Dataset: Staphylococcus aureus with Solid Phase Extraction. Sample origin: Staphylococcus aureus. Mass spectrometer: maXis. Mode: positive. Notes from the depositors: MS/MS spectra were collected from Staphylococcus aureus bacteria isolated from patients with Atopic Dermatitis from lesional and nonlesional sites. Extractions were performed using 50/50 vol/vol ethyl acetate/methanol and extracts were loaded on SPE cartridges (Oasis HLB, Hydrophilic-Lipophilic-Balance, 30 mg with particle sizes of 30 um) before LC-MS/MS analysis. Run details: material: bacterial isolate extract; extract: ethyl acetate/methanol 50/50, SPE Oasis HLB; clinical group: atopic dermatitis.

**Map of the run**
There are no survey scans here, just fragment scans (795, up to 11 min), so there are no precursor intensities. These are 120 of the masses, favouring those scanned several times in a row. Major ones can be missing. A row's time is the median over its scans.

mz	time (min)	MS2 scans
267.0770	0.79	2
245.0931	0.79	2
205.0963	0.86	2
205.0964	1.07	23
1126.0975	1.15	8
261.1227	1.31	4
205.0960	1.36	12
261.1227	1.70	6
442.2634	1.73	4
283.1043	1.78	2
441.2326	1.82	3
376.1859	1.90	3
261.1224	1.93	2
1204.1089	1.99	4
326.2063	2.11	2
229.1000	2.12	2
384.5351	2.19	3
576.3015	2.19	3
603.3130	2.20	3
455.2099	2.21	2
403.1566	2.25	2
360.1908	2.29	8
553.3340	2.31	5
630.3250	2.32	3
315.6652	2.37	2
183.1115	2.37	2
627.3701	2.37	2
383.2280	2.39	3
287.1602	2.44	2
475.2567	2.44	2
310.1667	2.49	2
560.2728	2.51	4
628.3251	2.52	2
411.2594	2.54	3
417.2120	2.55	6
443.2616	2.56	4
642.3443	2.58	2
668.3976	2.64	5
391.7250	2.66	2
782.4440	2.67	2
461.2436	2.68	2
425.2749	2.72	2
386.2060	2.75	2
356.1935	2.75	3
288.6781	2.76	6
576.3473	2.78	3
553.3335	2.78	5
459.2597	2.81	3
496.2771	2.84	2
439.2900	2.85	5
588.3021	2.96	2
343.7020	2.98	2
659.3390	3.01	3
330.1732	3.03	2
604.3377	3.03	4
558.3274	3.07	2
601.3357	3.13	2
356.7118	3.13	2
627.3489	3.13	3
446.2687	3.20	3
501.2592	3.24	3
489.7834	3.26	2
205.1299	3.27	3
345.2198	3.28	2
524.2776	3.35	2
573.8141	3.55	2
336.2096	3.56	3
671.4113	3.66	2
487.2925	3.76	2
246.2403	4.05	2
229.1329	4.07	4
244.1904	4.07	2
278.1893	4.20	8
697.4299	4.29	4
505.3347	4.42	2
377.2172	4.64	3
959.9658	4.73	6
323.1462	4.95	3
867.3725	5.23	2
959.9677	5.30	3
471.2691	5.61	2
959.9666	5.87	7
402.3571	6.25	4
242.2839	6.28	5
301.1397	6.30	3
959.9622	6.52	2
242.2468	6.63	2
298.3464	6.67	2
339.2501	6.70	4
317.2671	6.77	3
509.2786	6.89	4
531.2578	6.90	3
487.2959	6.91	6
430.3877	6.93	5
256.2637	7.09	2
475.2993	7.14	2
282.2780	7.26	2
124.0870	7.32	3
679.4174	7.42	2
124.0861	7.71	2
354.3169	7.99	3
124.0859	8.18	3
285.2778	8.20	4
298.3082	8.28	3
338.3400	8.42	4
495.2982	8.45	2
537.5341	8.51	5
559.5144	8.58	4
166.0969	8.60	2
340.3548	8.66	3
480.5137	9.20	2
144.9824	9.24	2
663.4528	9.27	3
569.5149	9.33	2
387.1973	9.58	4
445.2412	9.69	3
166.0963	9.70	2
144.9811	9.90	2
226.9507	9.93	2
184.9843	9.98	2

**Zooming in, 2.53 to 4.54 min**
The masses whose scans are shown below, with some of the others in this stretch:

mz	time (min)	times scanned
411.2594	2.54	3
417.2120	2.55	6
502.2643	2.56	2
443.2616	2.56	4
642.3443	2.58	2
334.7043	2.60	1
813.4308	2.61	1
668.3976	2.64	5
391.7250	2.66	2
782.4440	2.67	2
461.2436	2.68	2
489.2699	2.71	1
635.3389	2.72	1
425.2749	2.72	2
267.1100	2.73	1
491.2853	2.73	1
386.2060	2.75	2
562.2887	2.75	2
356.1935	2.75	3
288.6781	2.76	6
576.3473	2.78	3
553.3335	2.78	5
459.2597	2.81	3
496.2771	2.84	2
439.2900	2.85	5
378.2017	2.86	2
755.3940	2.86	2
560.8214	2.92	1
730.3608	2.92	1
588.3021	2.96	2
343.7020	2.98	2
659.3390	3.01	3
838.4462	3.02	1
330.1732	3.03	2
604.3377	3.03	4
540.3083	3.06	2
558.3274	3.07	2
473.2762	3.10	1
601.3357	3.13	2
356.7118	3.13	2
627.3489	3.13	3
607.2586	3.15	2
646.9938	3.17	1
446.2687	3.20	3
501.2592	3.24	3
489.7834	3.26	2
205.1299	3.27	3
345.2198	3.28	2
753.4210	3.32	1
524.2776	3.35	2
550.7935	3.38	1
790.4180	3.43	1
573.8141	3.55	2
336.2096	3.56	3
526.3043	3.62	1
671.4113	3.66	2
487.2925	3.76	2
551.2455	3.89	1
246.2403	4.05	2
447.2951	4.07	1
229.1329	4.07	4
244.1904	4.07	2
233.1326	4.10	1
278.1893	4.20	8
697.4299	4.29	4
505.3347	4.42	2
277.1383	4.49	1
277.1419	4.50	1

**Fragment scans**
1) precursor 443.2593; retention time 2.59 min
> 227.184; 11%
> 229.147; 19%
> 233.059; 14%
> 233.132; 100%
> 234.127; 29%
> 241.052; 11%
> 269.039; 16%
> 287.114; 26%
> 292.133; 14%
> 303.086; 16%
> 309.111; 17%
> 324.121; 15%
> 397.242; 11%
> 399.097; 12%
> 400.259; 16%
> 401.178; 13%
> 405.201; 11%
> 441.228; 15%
Ion formula C22H36N4NaO4+; adduct and structure open. A better scan would help confirm this. Confidence 0.94.

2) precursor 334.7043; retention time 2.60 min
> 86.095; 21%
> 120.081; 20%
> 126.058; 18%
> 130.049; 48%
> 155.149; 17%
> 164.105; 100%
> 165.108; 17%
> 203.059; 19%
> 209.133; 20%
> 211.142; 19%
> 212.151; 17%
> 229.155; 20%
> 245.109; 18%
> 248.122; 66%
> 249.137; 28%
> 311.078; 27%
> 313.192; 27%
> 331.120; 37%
Low-mass fragments fit 86.095 C5H12N+. Possible markers: 86.095 (leucine or isoleucine immonium).

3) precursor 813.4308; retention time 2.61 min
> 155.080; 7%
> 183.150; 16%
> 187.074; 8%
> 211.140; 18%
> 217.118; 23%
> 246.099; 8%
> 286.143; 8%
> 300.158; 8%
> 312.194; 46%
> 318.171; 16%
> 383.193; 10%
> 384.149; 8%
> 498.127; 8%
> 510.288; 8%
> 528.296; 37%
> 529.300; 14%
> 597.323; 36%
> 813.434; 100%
Ion C36H61N8O13+, likely [M+H]+ of C36H60N8O13; structure open. A better scan would help confirm this. Confidence 0.73.

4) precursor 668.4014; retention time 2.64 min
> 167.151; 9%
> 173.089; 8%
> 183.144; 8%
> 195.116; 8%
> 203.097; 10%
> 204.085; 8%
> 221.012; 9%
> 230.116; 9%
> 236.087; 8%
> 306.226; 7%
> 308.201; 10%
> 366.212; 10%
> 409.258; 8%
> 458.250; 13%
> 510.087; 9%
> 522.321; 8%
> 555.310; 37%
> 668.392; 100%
Tentative composition C31H54N7O9+. A better scan would help confirm this. Confidence 0.68.
Chance of each structure for C31H53N7O9 [M+H]+:
  CCC(C)C(N)C(=O)N1CCCC1C(=O)N1CCCC1C(=O)NC(CC(C)C)C(=O)NC(C(=O)NC(CCC(N)=O)C(=O)O)C(C)O 24%
  other 76%

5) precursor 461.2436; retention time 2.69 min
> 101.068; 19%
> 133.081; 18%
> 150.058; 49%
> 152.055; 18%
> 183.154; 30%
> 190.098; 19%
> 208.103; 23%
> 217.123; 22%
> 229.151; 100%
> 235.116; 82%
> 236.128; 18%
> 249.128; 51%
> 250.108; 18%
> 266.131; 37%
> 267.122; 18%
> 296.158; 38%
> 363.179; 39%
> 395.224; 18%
Ion C20H37N4O6S+, likely [M+H]+ of C20H36N4O6S; structure open. Confidence 0.86. Class: Carboxylic acids and derivatives. A better scan would help confirm this.
Chance of each structure for C20H36N4O6S [M+H]+:
  CCC(C)C(NC(=O)C1CCCN1C(=O)C(CCSC)NC(=O)C(N)C(C)O)C(=O)O (in silico) 10%
  CSCCC(NC(=O)C(N)C(C)O)C(=O)N1CCCC1C(=O)NC(CC(C)C)C(=O)O (in silico) 5%
  other 85%

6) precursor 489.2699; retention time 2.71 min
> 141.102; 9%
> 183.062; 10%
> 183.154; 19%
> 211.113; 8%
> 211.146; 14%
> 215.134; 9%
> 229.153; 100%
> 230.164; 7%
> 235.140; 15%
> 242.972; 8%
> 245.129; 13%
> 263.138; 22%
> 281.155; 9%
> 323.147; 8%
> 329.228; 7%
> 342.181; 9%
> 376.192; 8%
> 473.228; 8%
[M+H]+ of C25H36N4O6; a weak lead is CC(C)CC(N)C(=O)N1CCCC1C(=O)NC(Cc1ccc(O)cc1)C(=O)N1CCCC1C(=O)O or something close to it. Confidence 0.51. Class: Polypeptides. A better scan would help confirm this.
Chance of each structure for C25H36N4O6 [M+H]+:
  CC(C)CC(N)C(=O)N1CCCC1C(=O)NC(Cc1ccc(O)cc1)C(=O)N1CCCC1C(=O)O 27%
  CCC(C)C(N)C(=O)N1CCCC1C(=O)NC(Cc1ccc(O)cc1)C(=O)N1CCCC1C(=O)O (in silico) 4%
  other 69%

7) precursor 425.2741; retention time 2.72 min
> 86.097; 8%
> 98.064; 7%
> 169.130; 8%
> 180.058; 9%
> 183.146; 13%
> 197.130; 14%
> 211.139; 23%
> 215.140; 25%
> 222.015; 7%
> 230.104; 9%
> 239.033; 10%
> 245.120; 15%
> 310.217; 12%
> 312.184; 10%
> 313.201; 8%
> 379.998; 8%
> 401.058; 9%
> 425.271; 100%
Ion C21H37N4O5+, likely [M+H]+ of C21H36N4O5; structure open. A better scan would help confirm this. Confidence 0.88.
Chance of each structure for C21H36N4O5 [M+H]+:
  CC(C)CC(N)C(=O)N1CCCC1C(=O)NC(C(=O)N1CCCC1C(=O)O)C(C)C (in silico) 12%
  CCC(C)C(N)C(=O)N1CCCC1C(=O)NC(C(=O)N1CCCC1C(=O)O)C(C)C (in silico) 3%
  other 85%

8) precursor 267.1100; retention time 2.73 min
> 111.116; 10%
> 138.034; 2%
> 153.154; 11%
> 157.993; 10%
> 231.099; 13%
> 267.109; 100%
Tentative composition C16H15N2O2+. A better scan would help confirm this.

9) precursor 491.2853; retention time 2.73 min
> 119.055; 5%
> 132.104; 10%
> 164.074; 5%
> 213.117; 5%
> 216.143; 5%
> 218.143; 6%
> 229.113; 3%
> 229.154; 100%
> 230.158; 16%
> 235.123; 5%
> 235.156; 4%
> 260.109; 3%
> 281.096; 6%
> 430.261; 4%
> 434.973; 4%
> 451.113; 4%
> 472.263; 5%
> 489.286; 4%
Tentative composition C25H39N4O6+. Confidence 0.53.
Chance of each structure for C25H38N4O6 [M+H]+:
  tyrosyl-l-valyl-l-prolyl-l-leucine, CC(C)CC(NC(=O)C1CCCN1C(=O)C(NC(=O)C(N)Cc1ccc(O)cc1)C(C)C)C(=O)O 36%
  other 64%

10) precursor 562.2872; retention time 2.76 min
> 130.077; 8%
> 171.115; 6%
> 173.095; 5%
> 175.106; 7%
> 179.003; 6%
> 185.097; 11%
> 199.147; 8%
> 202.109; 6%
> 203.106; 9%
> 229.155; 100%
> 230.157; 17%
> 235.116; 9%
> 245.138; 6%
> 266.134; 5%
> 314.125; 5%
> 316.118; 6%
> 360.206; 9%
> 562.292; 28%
Ion C24H44N5O8S+, likely [M+H]+ of C24H43N5O8S; structure open. A better scan would help confirm this. Confidence 0.85.

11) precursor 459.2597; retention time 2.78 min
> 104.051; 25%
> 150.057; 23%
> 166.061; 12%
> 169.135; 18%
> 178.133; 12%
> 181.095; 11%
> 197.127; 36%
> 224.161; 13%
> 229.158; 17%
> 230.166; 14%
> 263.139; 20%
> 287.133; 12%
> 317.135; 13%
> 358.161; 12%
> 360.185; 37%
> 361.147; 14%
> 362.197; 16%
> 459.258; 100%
Ion C24H35N4O5+, likely [M+H]+ of C24H34N4O5; structure open. Confidence 0.86. Class: Polypeptides. A better scan would help confirm this.
Chance of each structure for C24H34N4O5 [M+H]+:
  CC(C)C(N)C(=O)N1CCCC1C(=O)N1CCCC1C(=O)NC(Cc1ccccc1)C(=O)O (in silico) 19%
  other 81%

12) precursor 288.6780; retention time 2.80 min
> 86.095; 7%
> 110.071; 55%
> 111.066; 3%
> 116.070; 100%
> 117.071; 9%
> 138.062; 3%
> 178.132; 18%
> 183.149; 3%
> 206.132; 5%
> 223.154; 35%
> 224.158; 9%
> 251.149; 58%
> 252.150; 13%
Low-mass fragments fit 86.095 C5H12N+.

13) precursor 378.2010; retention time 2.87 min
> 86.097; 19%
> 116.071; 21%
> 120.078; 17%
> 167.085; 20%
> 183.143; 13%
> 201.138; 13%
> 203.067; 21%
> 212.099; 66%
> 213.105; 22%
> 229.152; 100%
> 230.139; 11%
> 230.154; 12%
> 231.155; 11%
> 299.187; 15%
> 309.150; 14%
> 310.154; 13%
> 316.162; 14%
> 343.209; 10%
Low-mass fragments fit 116.071 C5H10NO2+, 86.097 C5H12N+. Possible markers: 86.097 (leucine or isoleucine immonium).

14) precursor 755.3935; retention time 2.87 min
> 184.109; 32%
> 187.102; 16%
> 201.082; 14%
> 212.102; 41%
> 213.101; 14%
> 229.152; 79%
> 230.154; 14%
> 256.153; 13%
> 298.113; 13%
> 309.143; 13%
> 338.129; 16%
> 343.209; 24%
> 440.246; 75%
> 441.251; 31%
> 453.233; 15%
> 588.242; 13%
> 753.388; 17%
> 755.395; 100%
Ion C33H55N8O12+, likely [M+H]+ of C33H54N8O12; structure open. A better scan would help confirm this. Confidence 0.83.

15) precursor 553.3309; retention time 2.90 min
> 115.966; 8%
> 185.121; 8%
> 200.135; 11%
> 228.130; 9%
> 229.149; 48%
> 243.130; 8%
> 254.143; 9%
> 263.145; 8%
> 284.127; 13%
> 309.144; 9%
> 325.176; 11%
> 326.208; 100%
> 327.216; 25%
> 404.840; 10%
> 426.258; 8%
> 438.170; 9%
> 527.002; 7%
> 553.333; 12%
[M+H]+ of C26H44N6O7; a weak lead is CCC(C)C(NC(=O)C(N)CC(N)=O)C(=O)N1CCCC1C(=O)N1CCCC1C(=O)NC(CC(C)C)C(=O)O or something close to it. Confidence 0.52. Class: Polypeptides. A better scan would help confirm this.
Chance of each structure for C26H44N6O7 [M+H]+:
  CCC(C)C(NC(=O)C(N)CC(N)=O)C(=O)N1CCCC1C(=O)N1CCCC1C(=O)NC(CC(C)C)C(=O)O 15%
  CC(C)CC(NC(=O)C1CCCN1C(=O)C1CCCN1C(=O)C(NC(=O)C(N)CCC(N)=O)C(C)C)C(=O)O (in silico) 4%
  CCC(C)C(NC(=O)C1CCCN1C(=O)C1CCCN1C(=O)C(NC(=O)C(N)CC(N)=O)C(C)CC)C(=O)O (in silico) 3%
  other 78%

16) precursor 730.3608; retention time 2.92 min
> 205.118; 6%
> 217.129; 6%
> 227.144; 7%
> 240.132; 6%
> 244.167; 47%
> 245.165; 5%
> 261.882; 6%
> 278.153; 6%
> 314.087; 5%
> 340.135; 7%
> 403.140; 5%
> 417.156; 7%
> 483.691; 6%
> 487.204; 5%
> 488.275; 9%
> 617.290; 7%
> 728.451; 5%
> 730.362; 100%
Ion C35H52N7O8S+, likely [M+H]+ of C35H51N7O8S; structure open. A better scan would help confirm this. Confidence 0.86.
Chance of each structure for C35H51N7O8S [M+H]+:
  CSCCC(NC(=O)C1CCC(=O)N1)C(=O)N1CCCC1C(=O)NC(Cc1ccccc1)C(=O)N1CCCC1C(=O)NC(CCCCN)C(=O)O (in silico) 18%
  other 82%

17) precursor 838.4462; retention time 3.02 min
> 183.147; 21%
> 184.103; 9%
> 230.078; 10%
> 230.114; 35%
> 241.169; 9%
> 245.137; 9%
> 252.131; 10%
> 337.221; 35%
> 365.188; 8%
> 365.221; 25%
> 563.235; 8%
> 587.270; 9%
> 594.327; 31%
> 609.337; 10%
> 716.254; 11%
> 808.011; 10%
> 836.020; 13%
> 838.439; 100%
Ion C41H60N9O10+, likely [M+H]+ of C41H59N9O10; structure open. A better scan would help confirm this. Confidence 0.80.
Chance of each structure for C41H59N9O10 [M+H]+:
  CCC(C)C(NC(=O)C1CCCN1C(=O)CNC(=O)C1CCCN1C(=O)C(Cc1ccccc1)NC(=O)C1CCCN1)C(=O)N1CCCC1C(=O)NC(CC(N)=O)C(=O)O 31%
  other 69%

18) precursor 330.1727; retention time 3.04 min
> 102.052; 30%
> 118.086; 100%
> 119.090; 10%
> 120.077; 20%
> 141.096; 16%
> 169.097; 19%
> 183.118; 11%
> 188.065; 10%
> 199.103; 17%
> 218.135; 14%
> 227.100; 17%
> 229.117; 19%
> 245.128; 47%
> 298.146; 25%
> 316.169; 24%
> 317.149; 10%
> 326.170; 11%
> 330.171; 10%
Precursor loses CH4O to 298.146. Low-mass fragments fit 118.086 C5H12NO2+.

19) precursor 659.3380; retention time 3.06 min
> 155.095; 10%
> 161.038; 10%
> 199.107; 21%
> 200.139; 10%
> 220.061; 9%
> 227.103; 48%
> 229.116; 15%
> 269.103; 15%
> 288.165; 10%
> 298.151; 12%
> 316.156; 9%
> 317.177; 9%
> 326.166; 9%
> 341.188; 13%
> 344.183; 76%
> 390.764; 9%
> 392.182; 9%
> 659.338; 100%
Ion C32H47N6O9+, likely [M+H]+ of C32H46N6O9; structure open. Confidence 0.93. Class: Carboxylic acids and derivatives. A better scan would help confirm this.
Chance of each structure for C32H46N6O9 [M+H]+:
  CC(N)C(=O)N1CCCC1C(=O)NC(Cc1ccccc1)C(=O)N1CCCC1C(=O)NC(CCC(=O)O)C(=O)NC(C(=O)O)C(C)C (in silico) 21%
  other 79%

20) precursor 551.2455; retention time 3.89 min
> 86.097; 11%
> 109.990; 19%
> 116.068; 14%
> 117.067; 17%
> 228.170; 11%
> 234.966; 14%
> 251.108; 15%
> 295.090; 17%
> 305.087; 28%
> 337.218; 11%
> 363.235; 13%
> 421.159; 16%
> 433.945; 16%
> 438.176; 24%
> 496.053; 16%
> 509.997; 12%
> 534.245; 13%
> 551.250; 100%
Low-mass fragments fit 86.097 C5H12N+. Possible markers: 86.097 (leucine or isoleucine immonium).

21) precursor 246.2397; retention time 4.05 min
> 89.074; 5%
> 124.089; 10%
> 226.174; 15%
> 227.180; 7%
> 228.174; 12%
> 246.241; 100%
Tentative composition C14H32NO2+. A better scan would help confirm this.

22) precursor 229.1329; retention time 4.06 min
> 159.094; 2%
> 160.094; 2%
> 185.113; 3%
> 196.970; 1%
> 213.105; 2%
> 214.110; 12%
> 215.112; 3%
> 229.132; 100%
Ion formula C14H17N2O+; adduct and structure open. A better scan would help confirm this.

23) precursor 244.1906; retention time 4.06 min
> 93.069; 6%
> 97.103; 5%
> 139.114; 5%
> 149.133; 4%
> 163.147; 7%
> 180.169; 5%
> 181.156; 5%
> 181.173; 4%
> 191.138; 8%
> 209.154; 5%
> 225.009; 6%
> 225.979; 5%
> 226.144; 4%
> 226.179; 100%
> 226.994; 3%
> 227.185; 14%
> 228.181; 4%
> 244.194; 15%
Precursor loses H2O to 226.179. Ion C13H26NO3+, likely [M+H]+ of C13H25NO3; structure open. A better scan would help confirm this. Confidence 0.76.
Chance of each structure for C13H25NO3 [M+H]+:
  N-Undecanoylglycine, CCCCCCCCCCC(=O)NCC(=O)O 11%
  other 89%

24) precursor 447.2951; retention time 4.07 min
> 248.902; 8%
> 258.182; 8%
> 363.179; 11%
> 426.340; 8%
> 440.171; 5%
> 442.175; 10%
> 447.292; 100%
Tentative composition C21H44NaO8+. Another ion of the same compound would help confirm this.

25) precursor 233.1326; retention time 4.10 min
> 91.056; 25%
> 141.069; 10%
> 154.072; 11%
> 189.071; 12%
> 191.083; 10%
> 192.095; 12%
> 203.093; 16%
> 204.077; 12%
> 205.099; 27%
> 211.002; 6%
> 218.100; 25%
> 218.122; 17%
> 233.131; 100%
Ion formula C18H17+; adduct and structure open. A better scan would help confirm this.

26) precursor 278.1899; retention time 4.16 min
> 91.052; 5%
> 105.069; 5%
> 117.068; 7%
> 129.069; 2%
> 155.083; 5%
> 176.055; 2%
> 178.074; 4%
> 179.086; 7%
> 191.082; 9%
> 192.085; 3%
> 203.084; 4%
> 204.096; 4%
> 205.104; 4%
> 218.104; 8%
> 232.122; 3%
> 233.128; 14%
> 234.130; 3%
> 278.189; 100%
Ion formula C20H24N+; adduct and structure open. A better scan would help confirm this.

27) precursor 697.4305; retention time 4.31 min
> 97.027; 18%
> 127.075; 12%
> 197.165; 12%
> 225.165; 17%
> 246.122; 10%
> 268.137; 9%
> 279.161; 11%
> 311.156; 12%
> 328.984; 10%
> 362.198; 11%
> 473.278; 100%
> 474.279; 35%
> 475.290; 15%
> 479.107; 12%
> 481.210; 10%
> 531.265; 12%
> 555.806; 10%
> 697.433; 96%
Ion C37H57N6O7+, likely [M+H]+ of C37H56N6O7; structure open. Confidence 0.84. Class: Polypeptides. A better scan would help confirm this.

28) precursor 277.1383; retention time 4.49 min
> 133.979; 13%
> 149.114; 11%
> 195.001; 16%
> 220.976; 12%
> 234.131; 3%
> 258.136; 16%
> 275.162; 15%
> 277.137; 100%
Ion formula C14H22NaO4+; adduct and structure open. Another ion of the same compound would help confirm this.

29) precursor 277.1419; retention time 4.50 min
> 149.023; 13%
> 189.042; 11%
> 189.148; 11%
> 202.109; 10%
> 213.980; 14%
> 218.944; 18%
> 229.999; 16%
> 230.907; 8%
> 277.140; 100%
Ion formula C14H22NaO4+; adduct and structure open. Another ion of the same compound would help confirm this.

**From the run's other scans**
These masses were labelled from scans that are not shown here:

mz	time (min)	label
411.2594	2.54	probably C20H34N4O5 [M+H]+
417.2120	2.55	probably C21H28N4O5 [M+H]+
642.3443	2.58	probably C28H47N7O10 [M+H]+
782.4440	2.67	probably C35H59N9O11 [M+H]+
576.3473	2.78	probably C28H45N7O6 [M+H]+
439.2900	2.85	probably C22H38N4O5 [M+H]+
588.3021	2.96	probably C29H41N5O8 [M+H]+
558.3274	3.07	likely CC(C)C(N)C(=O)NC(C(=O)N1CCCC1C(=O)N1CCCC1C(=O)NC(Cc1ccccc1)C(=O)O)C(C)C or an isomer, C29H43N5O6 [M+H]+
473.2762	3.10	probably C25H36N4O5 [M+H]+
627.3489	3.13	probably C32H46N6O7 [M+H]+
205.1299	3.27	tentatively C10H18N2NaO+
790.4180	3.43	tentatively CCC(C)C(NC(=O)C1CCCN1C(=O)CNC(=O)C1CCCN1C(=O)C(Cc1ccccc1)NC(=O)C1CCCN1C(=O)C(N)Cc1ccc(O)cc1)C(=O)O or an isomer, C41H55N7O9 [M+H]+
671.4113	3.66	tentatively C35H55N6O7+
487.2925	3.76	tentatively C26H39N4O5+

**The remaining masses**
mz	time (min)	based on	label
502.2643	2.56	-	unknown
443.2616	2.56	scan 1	probably C22H36N4NaO4+
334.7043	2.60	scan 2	unknown
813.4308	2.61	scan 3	probably C36H60N8O13 [M+H]+
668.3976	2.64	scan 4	tentatively C31H54N7O9+
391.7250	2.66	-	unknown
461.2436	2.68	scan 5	probably C20H36N4O6S [M+H]+
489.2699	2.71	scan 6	tentatively CC(C)CC(N)C(=O)N1CCCC1C(=O)NC(Cc1ccc(O)cc1)C(=O)N1CCCC1C(=O)O or an isomer, C25H36N4O6 [M+H]+
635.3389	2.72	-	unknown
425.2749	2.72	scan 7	probably C21H36N4O5 [M+H]+
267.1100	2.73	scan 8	tentatively C16H15N2O2+
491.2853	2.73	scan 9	tentatively C25H39N4O6+
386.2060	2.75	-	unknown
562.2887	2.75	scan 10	probably C24H43N5O8S [M+H]+
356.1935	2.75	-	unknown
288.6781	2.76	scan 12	unknown
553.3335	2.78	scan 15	tentatively CCC(C)C(NC(=O)C(N)CC(N)=O)C(=O)N1CCCC1C(=O)N1CCCC1C(=O)NC(CC(C)C)C(=O)O or an isomer, C26H44N6O7 [M+H]+
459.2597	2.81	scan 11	probably C24H34N4O5 [M+H]+
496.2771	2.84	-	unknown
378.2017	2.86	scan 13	unknown
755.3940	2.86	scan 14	probably C33H54N8O12 [M+H]+
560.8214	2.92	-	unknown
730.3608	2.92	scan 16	probably C35H51N7O8S [M+H]+
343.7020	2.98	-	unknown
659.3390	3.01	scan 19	probably C32H46N6O9 [M+H]+
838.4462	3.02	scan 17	probably C41H59N9O10 [M+H]+
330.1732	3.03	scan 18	unknown
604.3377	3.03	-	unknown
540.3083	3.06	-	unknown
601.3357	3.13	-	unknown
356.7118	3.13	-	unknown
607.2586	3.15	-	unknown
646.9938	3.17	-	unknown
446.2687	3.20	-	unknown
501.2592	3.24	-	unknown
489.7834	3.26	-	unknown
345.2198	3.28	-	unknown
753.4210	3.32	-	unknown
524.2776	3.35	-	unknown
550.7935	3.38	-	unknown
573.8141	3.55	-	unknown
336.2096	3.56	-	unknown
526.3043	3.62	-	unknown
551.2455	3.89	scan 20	unknown
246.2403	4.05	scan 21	tentatively C14H32NO2+
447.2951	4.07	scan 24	tentatively C21H44NaO8+
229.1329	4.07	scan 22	probably C14H17N2O+
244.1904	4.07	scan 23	probably C13H25NO3 [M+H]+
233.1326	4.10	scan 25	probably C18H17+
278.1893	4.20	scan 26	probably C20H24N+
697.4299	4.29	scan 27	probably C37H56N6O7 [M+H]+
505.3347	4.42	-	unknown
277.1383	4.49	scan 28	probably C14H22NaO4+
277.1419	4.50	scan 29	probably C14H22NaO4+